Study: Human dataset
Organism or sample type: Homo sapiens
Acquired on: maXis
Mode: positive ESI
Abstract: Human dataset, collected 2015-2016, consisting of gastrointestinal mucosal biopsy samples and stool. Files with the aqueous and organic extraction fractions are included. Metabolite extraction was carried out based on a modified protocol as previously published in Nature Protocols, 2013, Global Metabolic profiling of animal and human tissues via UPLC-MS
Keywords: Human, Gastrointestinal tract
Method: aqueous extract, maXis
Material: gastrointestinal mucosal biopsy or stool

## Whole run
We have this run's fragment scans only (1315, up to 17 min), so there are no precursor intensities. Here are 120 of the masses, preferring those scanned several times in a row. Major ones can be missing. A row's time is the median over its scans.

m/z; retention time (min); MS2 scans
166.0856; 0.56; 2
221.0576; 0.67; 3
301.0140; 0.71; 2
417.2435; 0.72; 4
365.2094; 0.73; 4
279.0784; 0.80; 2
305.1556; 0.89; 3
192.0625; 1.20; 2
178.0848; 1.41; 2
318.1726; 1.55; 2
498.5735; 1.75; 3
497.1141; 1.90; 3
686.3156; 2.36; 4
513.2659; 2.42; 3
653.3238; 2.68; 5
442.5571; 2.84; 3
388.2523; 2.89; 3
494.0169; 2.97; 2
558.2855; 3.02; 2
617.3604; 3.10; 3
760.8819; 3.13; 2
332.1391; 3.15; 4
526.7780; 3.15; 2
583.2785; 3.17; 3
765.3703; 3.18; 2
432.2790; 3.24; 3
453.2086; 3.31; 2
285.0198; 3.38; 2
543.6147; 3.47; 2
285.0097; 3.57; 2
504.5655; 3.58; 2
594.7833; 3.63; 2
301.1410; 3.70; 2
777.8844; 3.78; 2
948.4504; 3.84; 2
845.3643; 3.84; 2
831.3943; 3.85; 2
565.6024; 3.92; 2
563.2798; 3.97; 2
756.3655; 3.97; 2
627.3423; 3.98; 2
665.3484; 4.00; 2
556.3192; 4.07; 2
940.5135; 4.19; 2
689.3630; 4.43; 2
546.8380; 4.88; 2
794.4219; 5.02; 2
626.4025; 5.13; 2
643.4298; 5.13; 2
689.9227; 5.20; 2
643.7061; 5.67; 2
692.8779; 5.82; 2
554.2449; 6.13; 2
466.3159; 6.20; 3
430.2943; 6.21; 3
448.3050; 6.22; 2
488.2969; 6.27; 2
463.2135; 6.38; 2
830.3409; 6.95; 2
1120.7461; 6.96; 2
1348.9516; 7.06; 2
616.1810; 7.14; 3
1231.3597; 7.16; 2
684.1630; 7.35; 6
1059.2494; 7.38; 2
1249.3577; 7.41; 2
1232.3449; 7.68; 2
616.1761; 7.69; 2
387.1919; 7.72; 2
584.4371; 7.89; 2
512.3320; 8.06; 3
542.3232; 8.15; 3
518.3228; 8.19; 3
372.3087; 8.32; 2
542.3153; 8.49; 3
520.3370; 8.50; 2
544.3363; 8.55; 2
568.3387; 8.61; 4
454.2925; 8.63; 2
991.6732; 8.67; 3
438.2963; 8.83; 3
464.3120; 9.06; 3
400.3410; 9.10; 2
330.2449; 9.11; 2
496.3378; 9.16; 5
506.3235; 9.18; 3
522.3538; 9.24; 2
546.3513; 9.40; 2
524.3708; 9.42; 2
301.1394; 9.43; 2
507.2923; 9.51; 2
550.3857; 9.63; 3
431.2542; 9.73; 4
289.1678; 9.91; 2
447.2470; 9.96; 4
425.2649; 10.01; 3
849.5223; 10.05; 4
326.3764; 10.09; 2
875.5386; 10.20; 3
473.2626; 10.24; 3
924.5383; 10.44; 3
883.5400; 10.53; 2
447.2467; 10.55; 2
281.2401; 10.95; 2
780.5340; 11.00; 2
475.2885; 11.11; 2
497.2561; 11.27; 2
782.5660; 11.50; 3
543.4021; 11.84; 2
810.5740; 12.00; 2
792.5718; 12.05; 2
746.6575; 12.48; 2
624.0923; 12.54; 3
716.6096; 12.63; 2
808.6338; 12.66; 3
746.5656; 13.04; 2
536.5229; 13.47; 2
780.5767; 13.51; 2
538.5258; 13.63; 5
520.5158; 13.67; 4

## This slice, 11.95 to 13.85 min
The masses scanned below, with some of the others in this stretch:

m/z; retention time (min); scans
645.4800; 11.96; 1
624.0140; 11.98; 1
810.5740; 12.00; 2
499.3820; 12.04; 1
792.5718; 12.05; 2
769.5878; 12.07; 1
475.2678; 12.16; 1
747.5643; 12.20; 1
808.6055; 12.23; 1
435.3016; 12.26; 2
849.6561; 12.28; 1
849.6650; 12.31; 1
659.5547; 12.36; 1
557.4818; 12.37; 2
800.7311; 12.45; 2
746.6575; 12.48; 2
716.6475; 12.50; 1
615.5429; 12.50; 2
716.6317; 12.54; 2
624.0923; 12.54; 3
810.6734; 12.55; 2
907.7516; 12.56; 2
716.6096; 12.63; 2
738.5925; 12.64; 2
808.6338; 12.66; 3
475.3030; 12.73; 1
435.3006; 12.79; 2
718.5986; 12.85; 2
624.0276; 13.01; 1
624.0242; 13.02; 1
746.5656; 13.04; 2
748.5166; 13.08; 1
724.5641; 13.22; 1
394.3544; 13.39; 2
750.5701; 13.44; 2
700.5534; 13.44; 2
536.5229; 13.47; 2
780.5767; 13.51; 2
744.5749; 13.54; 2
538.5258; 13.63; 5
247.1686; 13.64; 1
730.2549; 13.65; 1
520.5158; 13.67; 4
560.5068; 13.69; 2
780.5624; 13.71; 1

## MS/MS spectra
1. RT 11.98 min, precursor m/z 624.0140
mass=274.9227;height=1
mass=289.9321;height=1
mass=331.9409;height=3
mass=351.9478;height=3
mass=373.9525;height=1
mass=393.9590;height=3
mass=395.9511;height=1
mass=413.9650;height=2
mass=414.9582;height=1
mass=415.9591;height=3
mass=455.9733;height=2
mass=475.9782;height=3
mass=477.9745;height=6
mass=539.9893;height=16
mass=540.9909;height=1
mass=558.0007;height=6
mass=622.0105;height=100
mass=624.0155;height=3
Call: Likely inorganic or metal-containing ion. (p = 0.80)

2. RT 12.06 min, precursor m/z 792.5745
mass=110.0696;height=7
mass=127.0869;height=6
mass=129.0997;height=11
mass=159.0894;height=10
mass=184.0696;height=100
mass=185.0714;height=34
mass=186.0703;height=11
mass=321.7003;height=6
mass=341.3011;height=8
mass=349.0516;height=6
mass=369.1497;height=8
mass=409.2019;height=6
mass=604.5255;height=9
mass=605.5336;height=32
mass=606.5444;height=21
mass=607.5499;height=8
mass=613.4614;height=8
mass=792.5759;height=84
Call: Best ion formula, uncertain: C42H83NO10P+.

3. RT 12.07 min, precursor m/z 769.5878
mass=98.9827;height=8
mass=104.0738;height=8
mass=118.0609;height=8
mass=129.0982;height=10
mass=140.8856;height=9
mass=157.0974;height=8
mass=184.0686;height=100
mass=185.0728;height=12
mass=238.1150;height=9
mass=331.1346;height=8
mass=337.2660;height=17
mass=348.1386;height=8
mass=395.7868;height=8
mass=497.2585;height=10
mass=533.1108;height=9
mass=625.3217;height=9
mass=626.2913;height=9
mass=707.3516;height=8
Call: Best ion formula, uncertain: C43H82N2O7P+.

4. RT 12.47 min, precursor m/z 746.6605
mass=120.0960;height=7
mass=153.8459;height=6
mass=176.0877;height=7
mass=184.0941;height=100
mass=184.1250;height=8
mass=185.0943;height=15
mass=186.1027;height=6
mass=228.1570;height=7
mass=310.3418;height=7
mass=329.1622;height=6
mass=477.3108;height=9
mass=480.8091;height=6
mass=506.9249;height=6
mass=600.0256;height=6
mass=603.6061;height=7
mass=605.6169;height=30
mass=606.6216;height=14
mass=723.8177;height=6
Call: Formula candidates: C47H88NO5+ 0.13.

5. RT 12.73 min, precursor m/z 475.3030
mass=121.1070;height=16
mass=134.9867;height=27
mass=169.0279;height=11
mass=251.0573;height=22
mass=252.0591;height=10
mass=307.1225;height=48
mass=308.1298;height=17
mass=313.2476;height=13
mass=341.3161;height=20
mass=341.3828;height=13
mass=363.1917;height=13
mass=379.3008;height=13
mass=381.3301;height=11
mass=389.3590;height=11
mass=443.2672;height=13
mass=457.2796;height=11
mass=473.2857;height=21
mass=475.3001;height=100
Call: Losses from the precursor: C6H10O5 to 313.2476.

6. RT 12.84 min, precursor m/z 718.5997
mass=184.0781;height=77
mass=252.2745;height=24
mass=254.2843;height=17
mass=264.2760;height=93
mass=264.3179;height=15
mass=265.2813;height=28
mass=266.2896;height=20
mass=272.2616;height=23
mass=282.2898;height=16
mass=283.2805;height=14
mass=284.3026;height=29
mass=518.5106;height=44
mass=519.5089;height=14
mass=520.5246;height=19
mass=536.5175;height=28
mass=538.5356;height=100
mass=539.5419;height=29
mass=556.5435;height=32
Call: Losses from the precursor: C6H10O5 to 556.5435, C6H12O6 to 538.5356.

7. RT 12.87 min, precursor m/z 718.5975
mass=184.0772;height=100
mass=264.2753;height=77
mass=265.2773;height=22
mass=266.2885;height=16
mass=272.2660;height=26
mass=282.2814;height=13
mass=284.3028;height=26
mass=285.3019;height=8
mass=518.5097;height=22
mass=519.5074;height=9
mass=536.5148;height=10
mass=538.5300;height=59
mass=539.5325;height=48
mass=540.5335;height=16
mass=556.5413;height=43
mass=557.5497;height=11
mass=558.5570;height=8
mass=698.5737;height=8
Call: Losses from the precursor: C6H10O5 to 556.5413, C6H12O6 to 538.5300.

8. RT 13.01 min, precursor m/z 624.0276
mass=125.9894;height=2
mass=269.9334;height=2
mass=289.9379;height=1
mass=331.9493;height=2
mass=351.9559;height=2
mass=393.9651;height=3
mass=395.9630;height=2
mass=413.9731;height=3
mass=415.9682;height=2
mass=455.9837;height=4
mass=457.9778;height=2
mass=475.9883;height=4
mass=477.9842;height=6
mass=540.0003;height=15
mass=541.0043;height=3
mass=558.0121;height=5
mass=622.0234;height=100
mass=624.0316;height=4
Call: Likely inorganic or metal-containing ion. A better scan would help confirm this. (p = 0.78)

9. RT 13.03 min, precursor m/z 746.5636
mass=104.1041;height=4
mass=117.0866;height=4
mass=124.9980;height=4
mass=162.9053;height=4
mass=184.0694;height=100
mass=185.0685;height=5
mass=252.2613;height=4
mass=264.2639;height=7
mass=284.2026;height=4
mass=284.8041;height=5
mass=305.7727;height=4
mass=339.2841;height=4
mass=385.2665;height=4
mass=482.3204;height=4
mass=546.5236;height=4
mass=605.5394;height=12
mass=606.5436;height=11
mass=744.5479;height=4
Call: Best ion formula, uncertain: C41H81NO8P+.

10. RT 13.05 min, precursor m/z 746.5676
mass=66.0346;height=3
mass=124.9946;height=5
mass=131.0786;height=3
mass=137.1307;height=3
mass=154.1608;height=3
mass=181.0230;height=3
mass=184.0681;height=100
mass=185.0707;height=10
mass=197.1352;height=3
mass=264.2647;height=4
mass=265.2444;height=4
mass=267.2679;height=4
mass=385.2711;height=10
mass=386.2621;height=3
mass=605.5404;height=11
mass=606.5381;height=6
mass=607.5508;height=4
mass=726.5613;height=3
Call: Composition C41H81NO8P+; not identified further. Some main peaks are unassigned, so the spectrum may be mixed.

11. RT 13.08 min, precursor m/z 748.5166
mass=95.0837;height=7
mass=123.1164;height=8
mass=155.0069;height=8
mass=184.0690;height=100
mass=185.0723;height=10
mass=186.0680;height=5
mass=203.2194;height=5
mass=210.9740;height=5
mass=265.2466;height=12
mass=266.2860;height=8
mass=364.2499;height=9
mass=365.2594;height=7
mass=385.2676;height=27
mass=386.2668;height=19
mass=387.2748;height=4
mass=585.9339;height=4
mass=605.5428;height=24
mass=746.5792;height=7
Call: Best ion formula, uncertain: C39H75NO10P+. A better scan would help confirm this.

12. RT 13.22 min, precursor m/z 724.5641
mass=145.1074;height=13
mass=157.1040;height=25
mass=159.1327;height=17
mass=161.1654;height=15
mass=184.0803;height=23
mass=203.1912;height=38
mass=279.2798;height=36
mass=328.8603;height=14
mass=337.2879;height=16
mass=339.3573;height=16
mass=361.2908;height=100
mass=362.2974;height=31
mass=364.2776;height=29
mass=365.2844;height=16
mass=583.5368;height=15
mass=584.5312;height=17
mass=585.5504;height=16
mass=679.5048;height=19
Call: Losses from the precursor: C2H7N to 679.5048. Small ions: 161.1654 C8H21N2O+.

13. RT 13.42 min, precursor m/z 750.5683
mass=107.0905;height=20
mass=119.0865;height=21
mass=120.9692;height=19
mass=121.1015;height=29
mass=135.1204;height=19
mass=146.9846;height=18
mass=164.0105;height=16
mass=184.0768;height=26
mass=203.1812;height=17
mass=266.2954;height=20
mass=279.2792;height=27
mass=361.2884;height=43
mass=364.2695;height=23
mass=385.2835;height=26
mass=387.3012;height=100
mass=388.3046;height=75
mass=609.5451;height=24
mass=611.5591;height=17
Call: Losses from the precursor: C2H8NO4P to 609.5451. Small ions: 121.1015 C9H13+.

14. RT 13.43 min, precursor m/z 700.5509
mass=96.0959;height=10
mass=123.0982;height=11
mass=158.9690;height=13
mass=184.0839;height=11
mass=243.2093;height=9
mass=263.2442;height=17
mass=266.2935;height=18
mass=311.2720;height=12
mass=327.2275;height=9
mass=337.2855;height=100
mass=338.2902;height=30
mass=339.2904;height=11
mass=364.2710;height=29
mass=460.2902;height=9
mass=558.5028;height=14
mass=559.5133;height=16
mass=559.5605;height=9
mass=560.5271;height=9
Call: Unknown.

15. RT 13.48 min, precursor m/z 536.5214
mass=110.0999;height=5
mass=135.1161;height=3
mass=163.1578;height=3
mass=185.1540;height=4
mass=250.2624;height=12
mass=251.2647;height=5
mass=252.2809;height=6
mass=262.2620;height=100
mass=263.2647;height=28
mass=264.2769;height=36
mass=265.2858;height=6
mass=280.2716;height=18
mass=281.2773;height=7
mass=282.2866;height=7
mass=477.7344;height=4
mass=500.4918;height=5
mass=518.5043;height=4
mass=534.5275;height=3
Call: Formula candidates: C38H66N+ 0.41.

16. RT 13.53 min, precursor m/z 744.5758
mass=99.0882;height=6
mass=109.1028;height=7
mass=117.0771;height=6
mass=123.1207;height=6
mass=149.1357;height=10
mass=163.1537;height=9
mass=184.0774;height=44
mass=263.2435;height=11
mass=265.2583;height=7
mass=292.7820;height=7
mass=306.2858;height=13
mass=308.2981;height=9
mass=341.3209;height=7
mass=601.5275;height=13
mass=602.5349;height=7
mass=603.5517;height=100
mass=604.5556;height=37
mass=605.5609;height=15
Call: Losses from the precursor: C2H8NO4P to 603.5517. Small ions: 163.1537 C6H19N4O+.

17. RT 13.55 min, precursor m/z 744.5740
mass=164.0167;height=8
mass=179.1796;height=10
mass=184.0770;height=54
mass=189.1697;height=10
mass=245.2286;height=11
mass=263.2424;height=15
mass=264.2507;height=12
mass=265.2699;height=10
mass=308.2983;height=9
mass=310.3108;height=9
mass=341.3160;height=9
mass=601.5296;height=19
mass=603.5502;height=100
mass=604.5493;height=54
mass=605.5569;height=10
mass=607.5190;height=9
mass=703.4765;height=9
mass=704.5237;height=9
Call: Losses from the precursor: C2H8NO4P to 603.5502.

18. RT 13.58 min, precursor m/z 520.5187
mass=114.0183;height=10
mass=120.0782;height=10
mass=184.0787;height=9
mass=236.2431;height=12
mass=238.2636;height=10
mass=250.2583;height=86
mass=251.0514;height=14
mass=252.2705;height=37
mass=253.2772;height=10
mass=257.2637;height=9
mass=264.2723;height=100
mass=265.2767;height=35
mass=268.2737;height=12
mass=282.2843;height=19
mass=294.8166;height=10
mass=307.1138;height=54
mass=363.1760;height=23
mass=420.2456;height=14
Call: Small ions: 114.0183 C4H4NO3+.

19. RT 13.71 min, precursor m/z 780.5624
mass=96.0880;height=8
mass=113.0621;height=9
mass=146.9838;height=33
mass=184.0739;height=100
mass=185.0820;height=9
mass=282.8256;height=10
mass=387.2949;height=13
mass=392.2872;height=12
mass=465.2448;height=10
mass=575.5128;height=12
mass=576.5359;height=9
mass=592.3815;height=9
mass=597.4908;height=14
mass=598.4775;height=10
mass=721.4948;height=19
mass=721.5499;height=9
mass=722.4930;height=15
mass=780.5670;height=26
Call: A weak lead: PC 36:5, C44H78NO8P, [M+H]+. A better scan would help confirm this. (p = 0.66).
Peak formulas, by exact mass: 146.9838 = C4H4O4P+ | 392.2872 = C20H43NO4P+ | 576.5359 = C37H70NO3+

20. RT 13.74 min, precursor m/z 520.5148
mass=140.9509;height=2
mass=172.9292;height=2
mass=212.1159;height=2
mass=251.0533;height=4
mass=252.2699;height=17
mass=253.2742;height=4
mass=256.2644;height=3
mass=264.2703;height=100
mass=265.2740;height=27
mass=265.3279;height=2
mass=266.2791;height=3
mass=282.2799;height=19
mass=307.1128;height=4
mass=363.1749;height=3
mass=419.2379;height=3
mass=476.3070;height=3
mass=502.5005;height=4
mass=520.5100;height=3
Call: Composition C34H66NO2+; not identified further. A better scan would help confirm this. (p = 0.95).
Peak formulas, by exact mass: 252.2699 = C17H34N+ | 264.2703 = C18H34N+ | 282.2799 = C18H36NO+ | 520.5100 = precursor

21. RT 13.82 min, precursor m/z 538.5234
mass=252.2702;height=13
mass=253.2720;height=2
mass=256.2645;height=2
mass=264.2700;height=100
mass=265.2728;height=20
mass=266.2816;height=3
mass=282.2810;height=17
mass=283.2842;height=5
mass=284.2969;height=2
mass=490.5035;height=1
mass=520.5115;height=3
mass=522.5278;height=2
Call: [M+H]+ of Cer 18:1;O2/16:0, C34H67NO3; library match, given at the level the spectrum supports.
Peak formulas, by exact mass: 252.2702 = C17H34N+ | 256.2645 = C16H34NO+ | 264.2700 = C18H34N+ | 266.2816 = C18H36N+ | 282.2810 = C18H36NO+ | 520.5115 = C34H66NO2+

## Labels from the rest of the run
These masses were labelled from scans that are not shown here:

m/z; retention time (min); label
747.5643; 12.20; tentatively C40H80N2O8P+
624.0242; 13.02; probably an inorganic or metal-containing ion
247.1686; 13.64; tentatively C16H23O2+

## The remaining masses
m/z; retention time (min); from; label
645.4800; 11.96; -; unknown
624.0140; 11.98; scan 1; probably an inorganic or metal-containing ion
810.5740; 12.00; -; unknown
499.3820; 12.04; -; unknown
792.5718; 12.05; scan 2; tentatively C42H83NO10P+
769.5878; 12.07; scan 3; tentatively C43H82N2O7P+
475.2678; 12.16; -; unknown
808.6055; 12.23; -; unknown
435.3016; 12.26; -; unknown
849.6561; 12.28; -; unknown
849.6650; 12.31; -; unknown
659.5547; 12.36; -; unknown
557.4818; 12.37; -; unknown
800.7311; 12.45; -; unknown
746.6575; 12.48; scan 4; unknown
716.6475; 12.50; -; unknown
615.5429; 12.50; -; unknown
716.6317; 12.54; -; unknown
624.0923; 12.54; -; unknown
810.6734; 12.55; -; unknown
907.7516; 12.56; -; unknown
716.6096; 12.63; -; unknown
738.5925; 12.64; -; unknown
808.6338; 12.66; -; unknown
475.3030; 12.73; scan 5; unknown
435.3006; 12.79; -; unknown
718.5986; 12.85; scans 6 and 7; unknown
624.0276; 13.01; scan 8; probably an inorganic or metal-containing ion
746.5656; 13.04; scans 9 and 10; tentatively C41H81NO8P+
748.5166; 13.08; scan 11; tentatively C39H75NO10P+
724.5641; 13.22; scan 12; unknown
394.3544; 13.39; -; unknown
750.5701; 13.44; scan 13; unknown
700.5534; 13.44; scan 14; unknown
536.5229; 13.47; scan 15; unknown
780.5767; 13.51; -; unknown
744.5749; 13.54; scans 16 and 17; unknown
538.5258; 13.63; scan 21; putatively Cer 18:1;O2/16:0, C34H67NO3 [M+H]+
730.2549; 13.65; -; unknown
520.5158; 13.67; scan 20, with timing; probably [M+H-H2O]+ of the molecule that gives 538.5258 (putatively Cer 18:1;O2/16:0)
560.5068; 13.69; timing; probably [M+Na]+ of the molecule that gives 538.5258 (putatively Cer 18:1;O2/16:0)
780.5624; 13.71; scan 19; tentatively PC 36:5, C44H78NO8P [M+H]+

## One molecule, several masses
- At 13.63 min, 3 masses probably come from one molecule, putatively Cer 18:1;O2/16:0 (C34H67NO3): 538.5258 [M+H]+, 560.5068 [M+Na]+ and 520.5158 [M+H-H2O]+.